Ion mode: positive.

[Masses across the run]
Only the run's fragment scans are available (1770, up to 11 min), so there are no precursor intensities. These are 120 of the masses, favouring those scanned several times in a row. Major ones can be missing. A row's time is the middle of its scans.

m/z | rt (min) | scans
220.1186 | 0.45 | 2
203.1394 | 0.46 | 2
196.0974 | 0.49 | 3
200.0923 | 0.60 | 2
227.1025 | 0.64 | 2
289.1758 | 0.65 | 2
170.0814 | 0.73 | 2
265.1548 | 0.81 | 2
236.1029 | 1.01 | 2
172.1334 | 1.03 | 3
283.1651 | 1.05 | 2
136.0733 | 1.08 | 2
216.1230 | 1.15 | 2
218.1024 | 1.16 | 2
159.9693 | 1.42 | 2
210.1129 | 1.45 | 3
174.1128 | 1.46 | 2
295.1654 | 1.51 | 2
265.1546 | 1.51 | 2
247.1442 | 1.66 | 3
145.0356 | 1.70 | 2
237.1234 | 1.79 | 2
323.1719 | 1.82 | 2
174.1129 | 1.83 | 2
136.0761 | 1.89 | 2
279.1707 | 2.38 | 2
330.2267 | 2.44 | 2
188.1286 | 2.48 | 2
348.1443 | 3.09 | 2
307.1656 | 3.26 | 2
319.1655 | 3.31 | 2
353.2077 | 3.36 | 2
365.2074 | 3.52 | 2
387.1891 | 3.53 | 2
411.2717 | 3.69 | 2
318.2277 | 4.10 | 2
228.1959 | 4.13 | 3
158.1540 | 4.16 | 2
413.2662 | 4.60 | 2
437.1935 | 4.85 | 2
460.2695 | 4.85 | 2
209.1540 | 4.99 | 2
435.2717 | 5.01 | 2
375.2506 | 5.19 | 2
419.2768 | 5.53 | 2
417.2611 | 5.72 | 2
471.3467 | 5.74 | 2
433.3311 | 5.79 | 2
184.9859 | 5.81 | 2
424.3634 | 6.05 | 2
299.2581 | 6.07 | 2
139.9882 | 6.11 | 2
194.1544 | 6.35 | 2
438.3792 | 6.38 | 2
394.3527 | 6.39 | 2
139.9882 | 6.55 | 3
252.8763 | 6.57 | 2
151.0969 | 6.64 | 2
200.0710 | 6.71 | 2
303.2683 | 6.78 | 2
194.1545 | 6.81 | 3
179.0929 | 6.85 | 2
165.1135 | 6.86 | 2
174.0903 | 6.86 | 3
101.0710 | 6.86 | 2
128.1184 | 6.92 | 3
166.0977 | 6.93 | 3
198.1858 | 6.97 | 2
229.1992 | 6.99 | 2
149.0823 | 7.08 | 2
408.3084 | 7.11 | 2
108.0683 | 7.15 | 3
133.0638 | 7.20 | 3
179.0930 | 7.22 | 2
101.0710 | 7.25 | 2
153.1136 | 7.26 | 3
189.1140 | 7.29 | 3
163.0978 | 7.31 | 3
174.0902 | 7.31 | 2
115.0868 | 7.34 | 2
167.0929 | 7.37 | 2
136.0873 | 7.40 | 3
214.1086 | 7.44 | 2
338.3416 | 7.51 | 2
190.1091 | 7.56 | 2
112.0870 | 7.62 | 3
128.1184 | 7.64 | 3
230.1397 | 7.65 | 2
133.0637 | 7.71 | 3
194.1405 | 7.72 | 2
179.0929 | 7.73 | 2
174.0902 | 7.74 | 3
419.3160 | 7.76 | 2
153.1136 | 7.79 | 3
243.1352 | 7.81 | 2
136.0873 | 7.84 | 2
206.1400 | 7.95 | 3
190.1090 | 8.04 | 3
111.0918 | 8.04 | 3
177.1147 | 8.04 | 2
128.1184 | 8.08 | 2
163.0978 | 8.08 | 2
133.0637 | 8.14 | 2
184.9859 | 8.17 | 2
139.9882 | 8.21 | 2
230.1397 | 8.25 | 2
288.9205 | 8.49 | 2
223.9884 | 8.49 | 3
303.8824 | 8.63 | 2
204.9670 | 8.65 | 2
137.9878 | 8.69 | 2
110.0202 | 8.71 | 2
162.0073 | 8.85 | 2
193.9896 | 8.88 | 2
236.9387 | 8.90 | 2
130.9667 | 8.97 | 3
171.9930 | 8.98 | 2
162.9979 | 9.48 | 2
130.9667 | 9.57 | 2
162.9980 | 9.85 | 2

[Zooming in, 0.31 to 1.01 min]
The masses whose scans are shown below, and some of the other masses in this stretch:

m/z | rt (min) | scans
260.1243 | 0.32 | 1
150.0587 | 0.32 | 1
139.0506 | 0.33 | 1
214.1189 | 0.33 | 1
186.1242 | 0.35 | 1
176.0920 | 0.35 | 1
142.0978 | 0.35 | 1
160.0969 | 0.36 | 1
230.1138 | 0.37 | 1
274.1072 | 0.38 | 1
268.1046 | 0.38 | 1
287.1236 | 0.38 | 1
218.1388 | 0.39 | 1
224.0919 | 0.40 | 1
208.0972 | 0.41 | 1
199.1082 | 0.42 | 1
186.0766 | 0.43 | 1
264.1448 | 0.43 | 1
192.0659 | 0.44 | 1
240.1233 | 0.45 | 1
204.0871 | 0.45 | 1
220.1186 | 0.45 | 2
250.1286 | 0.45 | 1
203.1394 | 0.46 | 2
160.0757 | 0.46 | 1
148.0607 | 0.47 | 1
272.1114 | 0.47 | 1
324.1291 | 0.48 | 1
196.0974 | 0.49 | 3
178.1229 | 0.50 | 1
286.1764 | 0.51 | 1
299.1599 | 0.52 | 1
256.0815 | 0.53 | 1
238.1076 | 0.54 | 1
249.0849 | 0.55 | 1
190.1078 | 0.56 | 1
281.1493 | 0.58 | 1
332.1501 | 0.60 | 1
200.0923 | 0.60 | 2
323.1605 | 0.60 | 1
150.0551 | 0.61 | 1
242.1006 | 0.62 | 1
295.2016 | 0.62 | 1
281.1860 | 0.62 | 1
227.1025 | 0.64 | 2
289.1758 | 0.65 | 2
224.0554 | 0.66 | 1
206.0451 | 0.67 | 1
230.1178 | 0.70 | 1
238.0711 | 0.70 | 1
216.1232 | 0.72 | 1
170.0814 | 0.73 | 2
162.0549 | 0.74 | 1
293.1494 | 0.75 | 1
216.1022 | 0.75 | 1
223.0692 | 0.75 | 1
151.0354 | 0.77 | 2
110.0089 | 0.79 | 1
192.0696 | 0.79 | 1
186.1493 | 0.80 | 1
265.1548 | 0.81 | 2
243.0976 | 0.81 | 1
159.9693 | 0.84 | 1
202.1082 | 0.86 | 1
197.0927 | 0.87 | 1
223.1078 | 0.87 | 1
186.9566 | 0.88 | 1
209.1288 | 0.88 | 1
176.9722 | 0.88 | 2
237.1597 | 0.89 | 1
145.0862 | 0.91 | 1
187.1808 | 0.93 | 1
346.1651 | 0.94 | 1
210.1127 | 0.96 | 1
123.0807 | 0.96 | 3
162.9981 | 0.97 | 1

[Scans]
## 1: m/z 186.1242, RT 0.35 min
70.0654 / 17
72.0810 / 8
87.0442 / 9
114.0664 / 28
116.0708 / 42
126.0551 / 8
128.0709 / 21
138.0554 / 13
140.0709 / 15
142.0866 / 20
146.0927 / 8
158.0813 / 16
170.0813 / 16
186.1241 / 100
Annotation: Best ion formula, uncertain: C8H16N3O2+. Confidence 0.62.
Peaks: 70.0654 C4H8N+; 72.0810 C4H10N+; 87.0442 C4H7O2+ (loss of C4H9N3); 114.0664 C4H8N3O+ (loss of C4H8O); 116.0708 C5H10NO2+ (loss of C3H6N2); 126.0551 C6H8NO2+ (loss of C2H8N2); 128.0709 C6H10NO2+ (loss of C2H6N2); 140.0709 C7H10NO2+ (loss of CH6N2); 142.0866 C7H12NO2+ (loss of CH4N2); 146.0927 C5H12N3O2+ (loss of C3H4); 186.1241 precursor

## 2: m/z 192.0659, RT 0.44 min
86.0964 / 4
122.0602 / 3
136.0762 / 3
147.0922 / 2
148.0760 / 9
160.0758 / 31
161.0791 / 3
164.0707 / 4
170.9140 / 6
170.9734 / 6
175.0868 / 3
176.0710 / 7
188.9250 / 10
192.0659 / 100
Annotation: Precursor loses CO to 164.0707, CO2 to 148.0760. Low-mass fragments fit 136.0762 C8H10NO+, 122.0602 C7H8NO+.

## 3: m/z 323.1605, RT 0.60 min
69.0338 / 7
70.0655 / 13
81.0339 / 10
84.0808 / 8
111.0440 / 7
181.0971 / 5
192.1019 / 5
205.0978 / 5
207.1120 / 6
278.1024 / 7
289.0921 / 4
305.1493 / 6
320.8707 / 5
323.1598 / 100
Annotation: C16H23N2O5+; most likely C16H22N2O5 as [M+H]+. No structure assigned. Confidence 0.82.
Peaks: 69.0338 C4H5O+; 70.0655 C4H8N+; 81.0339 C5H5O+; 84.0808 C5H10N+; 111.0440 C6H7O2+; 181.0971 C9H13N2O2+; 192.1019 C11H14NO2+; 205.0978 C11H13N2O2+; 278.1024 C14H16NO5+ (loss of C2H7N); 305.1493 C16H21N2O4+ (loss of H2O); 323.1598 precursor

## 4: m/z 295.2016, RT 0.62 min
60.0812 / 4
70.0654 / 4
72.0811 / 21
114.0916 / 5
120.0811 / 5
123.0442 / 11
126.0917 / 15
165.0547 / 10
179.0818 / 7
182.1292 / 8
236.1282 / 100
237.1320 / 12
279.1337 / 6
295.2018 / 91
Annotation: Composition C16H27N2O3+; not identified further. Confidence 0.99.
Peaks: 60.0812 C3H10N+; 72.0811 C4H10N+; 114.0916 C6H12NO+; 120.0811 C8H10N+; 123.0442 C7H7O2+; 126.0917 C7H12NO+; 165.0547 C9H9O3+; 179.0818 C9H11N2O2+; 236.1282 C13H18NO3+ (loss of C3H9N); 295.2018 precursor

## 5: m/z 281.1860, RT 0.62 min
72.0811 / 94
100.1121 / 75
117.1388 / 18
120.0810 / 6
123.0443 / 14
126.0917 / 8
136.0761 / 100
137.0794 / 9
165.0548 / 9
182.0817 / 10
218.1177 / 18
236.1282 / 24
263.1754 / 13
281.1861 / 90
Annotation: C15H25N2O3+; most likely C15H24N2O3 as [M+H]+. No structure assigned. Confidence 0.77.
Peaks: 72.0811 C4H10N+; 100.1121 C6H14N+; 117.1388 C6H17N2+; 120.0810 C8H10N+; 123.0443 C7H7O2+; 126.0917 C7H12NO+; 136.0761 C8H10NO+; 165.0548 C9H9O3+; 182.0817 C9H12NO3+ (loss of C6H13N); 218.1177 C13H16NO2+; 236.1282 C13H18NO3+ (loss of C2H7N); 263.1754 C15H23N2O2+ (loss of H2O); 281.1861 precursor

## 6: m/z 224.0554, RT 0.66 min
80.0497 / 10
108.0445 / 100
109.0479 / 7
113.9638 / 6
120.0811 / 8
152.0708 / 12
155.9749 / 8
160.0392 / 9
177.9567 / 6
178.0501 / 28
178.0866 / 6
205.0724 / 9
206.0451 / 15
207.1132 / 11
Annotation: Composition C10H10NO5+; not identified further. Confidence 0.98.
Ranked candidates for C10H9NO5 [M+H]+: 10% O=Cc1ccc2n1C(CC(=O)O)C(=O)OC2 (in silico); 3% O=C1C=CC(=NC(CC(=O)O)C(=O)O)C=C1 (in silico); 87% not listed
Peaks: 80.0497 C5H6N+; 108.0445 C6H6NO+; 152.0708 C8H10NO2+ (loss of C2O3); 160.0392 C9H6NO2+ (loss of CH2O2 + H2O); 178.0501 C9H8NO3+ (loss of CH2O2); 206.0451 C10H8NO4+ (loss of H2O)

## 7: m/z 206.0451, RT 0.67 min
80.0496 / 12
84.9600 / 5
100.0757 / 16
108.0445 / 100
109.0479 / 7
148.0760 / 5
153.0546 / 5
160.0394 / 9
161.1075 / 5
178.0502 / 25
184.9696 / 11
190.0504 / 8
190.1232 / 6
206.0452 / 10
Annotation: Best ion formula, uncertain: C10H8NO4+. Confidence 0.68.
Ranked candidates for C10H7NO4 [M+H]+: 5% N#CCC12C=CC(O1)C1C(=O)OC(=O)C12; 5% 7-amino-1,6-benzodioxocine-2,5-dione, Nc1cccc2c1OC(=O)C=CC(=O)O2; 90% not listed
Peaks: 108.0445 C6H6NO+ (loss of C4H2O3); 160.0394 C9H6NO2+ (loss of CH2O2); 178.0502 C9H8NO3+ (loss of CO); 206.0452 precursor

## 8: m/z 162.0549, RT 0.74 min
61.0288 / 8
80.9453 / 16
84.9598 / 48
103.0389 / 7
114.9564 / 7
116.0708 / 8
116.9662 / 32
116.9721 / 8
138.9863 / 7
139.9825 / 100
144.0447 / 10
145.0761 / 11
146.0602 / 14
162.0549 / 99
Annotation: Best ion formula, uncertain: C9H8NO2+. Possibly formed in the source. Some main peaks are unassigned, so the spectrum may be mixed.

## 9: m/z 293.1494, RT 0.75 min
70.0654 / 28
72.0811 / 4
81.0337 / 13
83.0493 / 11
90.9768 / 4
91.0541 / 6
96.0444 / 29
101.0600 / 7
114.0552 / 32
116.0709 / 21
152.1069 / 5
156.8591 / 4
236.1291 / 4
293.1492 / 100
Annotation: Best ion formula, uncertain: C15H21N2O4+. Another ion of the same compound would help confirm this. Confidence 0.57.
Peaks: 70.0654 C4H8N+; 72.0811 C4H10N+; 81.0337 C5H5O+; 83.0493 C5H7O+; 91.0541 C7H7+; 96.0444 C5H6NO+; 101.0600 C5H9O2+; 114.0552 C5H8NO2+; 116.0709 C5H10NO2+; 152.1069 C9H14NO+; 236.1291 C13H18NO3+ (loss of C2H3NO); 293.1492 precursor

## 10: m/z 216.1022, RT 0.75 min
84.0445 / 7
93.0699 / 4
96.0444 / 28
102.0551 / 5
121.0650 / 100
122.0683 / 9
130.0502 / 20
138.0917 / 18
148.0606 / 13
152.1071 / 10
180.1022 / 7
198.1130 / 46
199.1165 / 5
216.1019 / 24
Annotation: Best ion formula, uncertain: C13H14NO2+. Confidence 0.62.
Peaks: 84.0445 C4H6NO+; 96.0444 C5H6NO+; 102.0551 C4H8NO2+; 121.0650 C8H9O+ (loss of C5H5NO); 216.1019 precursor

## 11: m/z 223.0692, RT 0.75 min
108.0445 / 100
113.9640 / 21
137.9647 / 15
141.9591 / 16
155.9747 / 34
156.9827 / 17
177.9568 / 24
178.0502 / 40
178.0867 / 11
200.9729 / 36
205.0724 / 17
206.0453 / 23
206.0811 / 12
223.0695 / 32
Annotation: Composition C8H12N2NaO4+; not identified further. Another ion of the same compound would help confirm this. Some main peaks are unassigned, so the spectrum may be mixed.

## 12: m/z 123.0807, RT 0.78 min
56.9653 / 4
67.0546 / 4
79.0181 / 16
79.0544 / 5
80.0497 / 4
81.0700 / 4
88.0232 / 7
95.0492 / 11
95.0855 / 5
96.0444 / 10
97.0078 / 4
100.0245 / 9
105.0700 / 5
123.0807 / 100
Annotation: C8H11O+; most likely C8H10O as [M+H]+. No structure assigned.

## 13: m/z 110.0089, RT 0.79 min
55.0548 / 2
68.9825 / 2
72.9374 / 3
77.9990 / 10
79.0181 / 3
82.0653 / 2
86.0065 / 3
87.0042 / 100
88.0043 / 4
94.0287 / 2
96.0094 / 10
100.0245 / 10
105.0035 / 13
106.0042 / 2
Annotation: Probably not a sample metabolite as such: magnesium adduct ion, MgC3H4NO2+. Confidence 0.94.

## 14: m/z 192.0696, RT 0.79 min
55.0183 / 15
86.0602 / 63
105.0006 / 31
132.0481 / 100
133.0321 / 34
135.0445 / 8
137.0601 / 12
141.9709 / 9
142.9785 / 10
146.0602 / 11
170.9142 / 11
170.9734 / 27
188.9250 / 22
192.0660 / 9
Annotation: [M+H]+ of C7H13NO3S, probably 3-(2-acetamidoethylsulfanyl)propanoic acid, CC(=O)NCCSCCC(=O)O. Confidence 0.71.
Ranked candidates for C7H13NO3S [M+H]+: 71% 3-(2-acetamidoethylsulfanyl)propanoic acid, CC(=O)NCCSCCC(=O)O; 29% not listed
Peaks: 55.0183 C3H3O+; 86.0602 C4H8NO+ (*CCNC(C)=O); 105.0006 C3H5O2S+ (loss of C4H9NO); 132.0481 C5H10NOS+ (*CSCCNC(C)=O); 133.0321 C5H9O2S+ (*CCSCCC(=O)O)

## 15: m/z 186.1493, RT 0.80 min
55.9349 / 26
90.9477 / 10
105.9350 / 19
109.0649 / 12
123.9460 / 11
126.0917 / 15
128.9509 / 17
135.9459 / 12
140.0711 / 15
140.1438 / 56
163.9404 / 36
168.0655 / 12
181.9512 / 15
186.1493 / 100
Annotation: C10H20NO2+; most likely C10H19NO2 as [M+H]+. No structure assigned.

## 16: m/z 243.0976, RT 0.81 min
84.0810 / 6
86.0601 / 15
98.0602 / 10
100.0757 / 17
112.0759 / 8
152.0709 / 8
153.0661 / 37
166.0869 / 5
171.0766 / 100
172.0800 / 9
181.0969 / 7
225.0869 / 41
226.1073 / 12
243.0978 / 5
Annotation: Composition C10H15N2O5+; not identified further. Confidence 0.99.
Peaks: 84.0810 C5H10N+; 86.0601 C4H8NO+; 98.0602 C5H8NO+; 100.0757 C5H10NO+; 112.0759 C6H10NO+; 152.0709 C8H10NO2+ (loss of C2H5NO3); 153.0661 C7H9N2O2+ (loss of C3H6O3); 166.0869 C9H12NO2+ (loss of CH3NO3); 171.0766 C7H11N2O3+ (loss of C3H4O2); 181.0969 C9H13N2O2+ (loss of CH2O3); 225.0869 C10H13N2O4+ (loss of H2O); 243.0978 precursor

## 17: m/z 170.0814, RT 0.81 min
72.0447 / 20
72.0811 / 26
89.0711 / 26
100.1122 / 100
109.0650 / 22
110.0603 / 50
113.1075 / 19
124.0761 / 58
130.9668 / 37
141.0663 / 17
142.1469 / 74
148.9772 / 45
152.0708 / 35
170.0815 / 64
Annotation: C8H12NO3+; most likely C8H11NO3 as [M+H]+. No structure assigned. Some main peaks are unassigned, so the spectrum may be mixed.

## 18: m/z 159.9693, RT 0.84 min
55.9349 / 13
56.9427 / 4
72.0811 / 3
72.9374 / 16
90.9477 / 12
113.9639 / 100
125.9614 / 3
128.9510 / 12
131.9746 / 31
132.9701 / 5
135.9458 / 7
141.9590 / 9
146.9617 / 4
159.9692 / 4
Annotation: Reads as inorganic or metal-containing ion. Confidence 0.80.

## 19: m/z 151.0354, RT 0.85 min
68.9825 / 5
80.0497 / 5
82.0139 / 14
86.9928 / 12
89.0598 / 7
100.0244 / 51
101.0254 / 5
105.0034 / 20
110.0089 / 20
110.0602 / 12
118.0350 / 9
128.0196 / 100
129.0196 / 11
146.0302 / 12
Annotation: Probably not a sample metabolite as such: magnesium adduct ion, MgC5H7N2O2+. Confidence 0.79.

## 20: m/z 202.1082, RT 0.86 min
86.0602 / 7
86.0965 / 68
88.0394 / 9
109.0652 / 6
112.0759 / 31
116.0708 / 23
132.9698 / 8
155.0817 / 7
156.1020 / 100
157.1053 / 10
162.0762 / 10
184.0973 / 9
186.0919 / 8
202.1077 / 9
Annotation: C9H16NO4+; most likely C9H15NO4 as [M+H]+. No structure assigned. Confidence 0.94.
Peaks: 86.0602 C4H8NO+; 86.0965 C5H12N+; 88.0394 C3H6NO2+; 109.0652 C7H9O+ (loss of C2H7NO3); 112.0759 C6H10NO+ (loss of C3H6O3); 116.0708 C5H10NO2+ (loss of C4H6O2); 156.1020 C8H14NO2+ (loss of CH2O2); 162.0762 C6H12NO4+ (loss of C3H4); 184.0973 C9H14NO3+ (loss of H2O); 202.1077 precursor

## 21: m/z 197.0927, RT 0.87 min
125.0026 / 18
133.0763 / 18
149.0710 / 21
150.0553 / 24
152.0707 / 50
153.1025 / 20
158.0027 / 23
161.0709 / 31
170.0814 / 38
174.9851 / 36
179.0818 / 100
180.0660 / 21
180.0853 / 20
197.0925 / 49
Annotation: Composition C9H13N2O3+; not identified further. Confidence 0.98.
Peaks: 133.0763 C8H9N2+ (loss of CH2O2 + H2O); 149.0710 C8H9N2O+ (loss of CH4O2); 150.0553 C8H8NO2+ (loss of CH5NO); 152.0707 C8H10NO2+ (loss of CH3NO); 153.1025 C8H13N2O+ (loss of CO2); 161.0709 C9H9N2O+ (loss of 2 H2O); 170.0814 C8H12NO3+ (loss of HCN); 179.0818 C9H11N2O2+ (loss of H2O); 180.0660 C9H10NO3+ (loss of NH3); 197.0925 precursor

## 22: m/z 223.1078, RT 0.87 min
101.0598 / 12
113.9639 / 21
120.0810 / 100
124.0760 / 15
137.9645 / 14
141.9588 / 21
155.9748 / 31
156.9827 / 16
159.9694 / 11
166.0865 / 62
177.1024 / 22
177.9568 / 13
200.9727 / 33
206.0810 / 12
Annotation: Likely Glycyl-phenylalanine, NCC(=O)NC(Cc1ccccc1)C(=O)O or a close isomer (C11H14N2O3, [M+H]+). Confidence 0.83. Class: Carboxylic acids and derivatives.
Peaks: 101.0598 C5H9O2+; 120.0810 C8H10N+; 124.0760 C7H10NO+ (loss of C4H5NO2); 166.0865 C9H12NO2+ (loss of C2H3NO); 177.1024 C10H13N2O+ (loss of CH2O2); 206.0810 C11H12NO3+ (loss of NH3)

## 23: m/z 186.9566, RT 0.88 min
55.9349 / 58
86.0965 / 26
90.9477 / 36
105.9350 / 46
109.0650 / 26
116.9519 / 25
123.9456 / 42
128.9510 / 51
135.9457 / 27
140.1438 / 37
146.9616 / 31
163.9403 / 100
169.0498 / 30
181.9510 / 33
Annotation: Reads as inorganic or metal-containing ion. Confidence 0.80.

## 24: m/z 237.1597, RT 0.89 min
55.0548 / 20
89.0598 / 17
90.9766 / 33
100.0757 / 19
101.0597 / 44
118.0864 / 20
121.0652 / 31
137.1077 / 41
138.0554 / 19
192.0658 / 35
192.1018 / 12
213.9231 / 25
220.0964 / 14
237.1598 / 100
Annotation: Composition C13H21N2O2+; not identified further. This scan alone may not settle the call. Confidence 0.97.
Peaks: 55.0548 C4H7+; 100.0757 C5H10NO+; 101.0597 C5H9O2+; 118.0864 C5H12NO2+; 121.0652 C8H9O+; 137.1077 C8H13N2+; 138.0554 C7H8NO2+ (loss of C6H13N); 192.1018 C11H14NO2+ (loss of C2H7N); 237.1598 precursor

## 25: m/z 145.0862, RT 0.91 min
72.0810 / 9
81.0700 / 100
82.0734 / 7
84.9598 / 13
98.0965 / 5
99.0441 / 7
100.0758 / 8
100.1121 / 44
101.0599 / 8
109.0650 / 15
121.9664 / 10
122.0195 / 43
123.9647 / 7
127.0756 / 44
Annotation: C7H13O3+; most likely C7H12O3 as [M+H]+. No structure assigned. Confidence 0.90.
Peaks: 81.0700 C6H9+ (loss of CH2O2 + H2O); 99.0441 C5H7O2+ (loss of C2H6O); 101.0599 C5H9O2+ (loss of C2H4O); 109.0650 C7H9O+ (loss of 2 H2O); 127.0756 C7H11O2+ (loss of H2O)

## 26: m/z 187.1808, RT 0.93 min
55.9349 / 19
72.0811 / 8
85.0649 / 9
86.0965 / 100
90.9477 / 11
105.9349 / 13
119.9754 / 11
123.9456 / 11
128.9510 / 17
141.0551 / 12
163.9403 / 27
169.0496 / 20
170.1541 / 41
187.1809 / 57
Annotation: C10H23N2O+; most likely C10H22N2O as [M+H]+. No structure assigned.

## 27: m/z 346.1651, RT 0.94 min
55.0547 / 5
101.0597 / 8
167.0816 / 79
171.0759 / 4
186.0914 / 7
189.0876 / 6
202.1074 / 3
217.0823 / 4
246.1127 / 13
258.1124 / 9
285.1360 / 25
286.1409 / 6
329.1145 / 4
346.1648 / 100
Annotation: Best ion formula, uncertain: C19H24NO5+. This scan alone may not settle the call.

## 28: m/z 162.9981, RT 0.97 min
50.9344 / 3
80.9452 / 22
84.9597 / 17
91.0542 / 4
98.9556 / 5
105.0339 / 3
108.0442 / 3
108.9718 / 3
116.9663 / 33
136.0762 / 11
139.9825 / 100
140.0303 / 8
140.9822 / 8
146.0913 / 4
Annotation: Reads as inorganic or metal-containing ion. Confidence 0.80.

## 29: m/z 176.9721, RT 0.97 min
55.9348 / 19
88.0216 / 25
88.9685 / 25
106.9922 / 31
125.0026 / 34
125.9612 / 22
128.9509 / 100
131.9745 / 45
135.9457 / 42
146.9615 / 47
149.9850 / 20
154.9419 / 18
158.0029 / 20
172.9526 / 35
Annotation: Reads as inorganic or metal-containing ion. Confidence 0.80.

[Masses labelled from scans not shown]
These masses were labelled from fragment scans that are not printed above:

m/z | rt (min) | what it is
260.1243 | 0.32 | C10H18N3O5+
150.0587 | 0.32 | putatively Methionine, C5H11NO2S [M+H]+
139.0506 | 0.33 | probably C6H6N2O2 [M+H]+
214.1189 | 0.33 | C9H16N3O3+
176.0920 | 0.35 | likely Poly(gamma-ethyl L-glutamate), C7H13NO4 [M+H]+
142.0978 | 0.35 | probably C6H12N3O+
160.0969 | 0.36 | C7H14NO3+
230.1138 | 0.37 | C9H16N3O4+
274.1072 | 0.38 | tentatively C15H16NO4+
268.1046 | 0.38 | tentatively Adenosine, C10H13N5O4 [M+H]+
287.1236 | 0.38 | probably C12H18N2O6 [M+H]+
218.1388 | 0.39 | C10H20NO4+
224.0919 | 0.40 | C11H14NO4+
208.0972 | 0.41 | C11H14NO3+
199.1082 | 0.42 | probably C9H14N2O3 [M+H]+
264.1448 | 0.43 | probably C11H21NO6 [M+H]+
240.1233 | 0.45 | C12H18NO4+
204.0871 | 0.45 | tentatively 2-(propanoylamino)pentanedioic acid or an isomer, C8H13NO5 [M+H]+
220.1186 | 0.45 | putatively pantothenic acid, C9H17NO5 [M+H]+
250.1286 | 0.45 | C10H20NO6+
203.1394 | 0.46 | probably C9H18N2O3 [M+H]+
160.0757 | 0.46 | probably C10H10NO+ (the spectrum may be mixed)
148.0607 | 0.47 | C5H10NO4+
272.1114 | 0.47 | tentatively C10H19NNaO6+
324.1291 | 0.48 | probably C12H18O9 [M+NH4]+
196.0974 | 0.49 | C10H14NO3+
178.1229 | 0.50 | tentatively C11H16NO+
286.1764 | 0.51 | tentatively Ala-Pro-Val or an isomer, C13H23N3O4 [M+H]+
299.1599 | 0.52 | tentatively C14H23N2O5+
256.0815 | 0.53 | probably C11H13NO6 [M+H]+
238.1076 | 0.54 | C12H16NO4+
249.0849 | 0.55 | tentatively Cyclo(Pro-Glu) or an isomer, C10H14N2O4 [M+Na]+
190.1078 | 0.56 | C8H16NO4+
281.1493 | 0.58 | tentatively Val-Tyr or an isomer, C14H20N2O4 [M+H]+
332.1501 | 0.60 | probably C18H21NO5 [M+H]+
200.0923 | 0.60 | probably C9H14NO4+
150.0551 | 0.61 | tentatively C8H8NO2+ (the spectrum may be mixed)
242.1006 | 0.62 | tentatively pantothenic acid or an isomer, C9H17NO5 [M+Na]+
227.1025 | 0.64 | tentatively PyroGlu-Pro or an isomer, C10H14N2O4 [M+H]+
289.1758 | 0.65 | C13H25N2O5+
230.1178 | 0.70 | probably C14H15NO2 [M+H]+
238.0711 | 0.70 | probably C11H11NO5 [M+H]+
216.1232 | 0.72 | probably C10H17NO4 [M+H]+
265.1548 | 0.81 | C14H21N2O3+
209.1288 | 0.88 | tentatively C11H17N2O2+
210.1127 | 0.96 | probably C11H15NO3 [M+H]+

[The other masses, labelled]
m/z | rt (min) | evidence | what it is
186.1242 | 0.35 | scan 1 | tentatively C8H16N3O2+
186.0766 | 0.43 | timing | probably [M+H-H2O]+ of the molecule that gives 204.0871 (tentatively 2-(propanoylamino)pentanedioic acid or an isomer)
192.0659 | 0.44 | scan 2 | unassigned
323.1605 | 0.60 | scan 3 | probably C16H22N2O5 [M+H]+
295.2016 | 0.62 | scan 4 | C16H27N2O3+
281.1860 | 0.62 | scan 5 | probably C15H24N2O3 [M+H]+
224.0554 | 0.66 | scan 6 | C10H10NO5+
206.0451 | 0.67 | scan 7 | tentatively C10H8NO4+
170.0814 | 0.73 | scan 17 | probably C8H11NO3 [M+H]+ (the spectrum may be mixed)
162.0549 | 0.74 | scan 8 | tentatively C9H8NO2+ (the spectrum may be mixed)
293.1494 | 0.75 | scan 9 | tentatively C15H21N2O4+
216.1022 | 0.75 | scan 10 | tentatively C13H14NO2+
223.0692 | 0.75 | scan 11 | probably C8H12N2NaO4+ (the spectrum may be mixed)
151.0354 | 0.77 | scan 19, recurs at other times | probably a magnesium adduct ion (perhaps background, or a peak's tail)
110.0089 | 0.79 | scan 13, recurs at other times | probably a magnesium adduct ion (perhaps background, or a peak's tail)
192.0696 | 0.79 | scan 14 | likely 3-(2-acetamidoethylsulfanyl)propanoic acid, C7H13NO3S [M+H]+
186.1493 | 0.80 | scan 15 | probably C10H19NO2 [M+H]+
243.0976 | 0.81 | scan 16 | C10H15N2O5+
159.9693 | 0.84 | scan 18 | probably an inorganic or metal-containing ion
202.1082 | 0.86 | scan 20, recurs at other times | probably C9H15NO4 [M+H]+ (perhaps background, or a peak's tail)
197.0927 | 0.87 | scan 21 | C9H13N2O3+
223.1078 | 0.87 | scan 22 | likely Glycyl-phenylalanine or an isomer, C11H14N2O3 [M+H]+
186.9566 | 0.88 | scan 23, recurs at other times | probably an inorganic or metal-containing ion (perhaps background, or a peak's tail)
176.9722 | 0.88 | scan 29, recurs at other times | probably an inorganic or metal-containing ion (perhaps background, or a peak's tail)
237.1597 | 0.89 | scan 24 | probably C13H21N2O2+
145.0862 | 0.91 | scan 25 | probably C7H12O3 [M+H]+
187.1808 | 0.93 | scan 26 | probably C10H22N2O [M+H]+
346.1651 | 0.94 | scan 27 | tentatively C19H24NO5+
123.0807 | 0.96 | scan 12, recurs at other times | probably C8H10O [M+H]+ (perhaps background, or a peak's tail)
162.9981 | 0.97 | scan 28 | probably an inorganic or metal-containing ion

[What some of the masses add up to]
- At 0.45 min, 2 masses probably come from one molecule, tentatively 2-(propanoylamino)pentanedioic acid or an isomer (C8H13NO5): 204.0871 [M+H]+ and 186.0766 [M+H-H2O]+.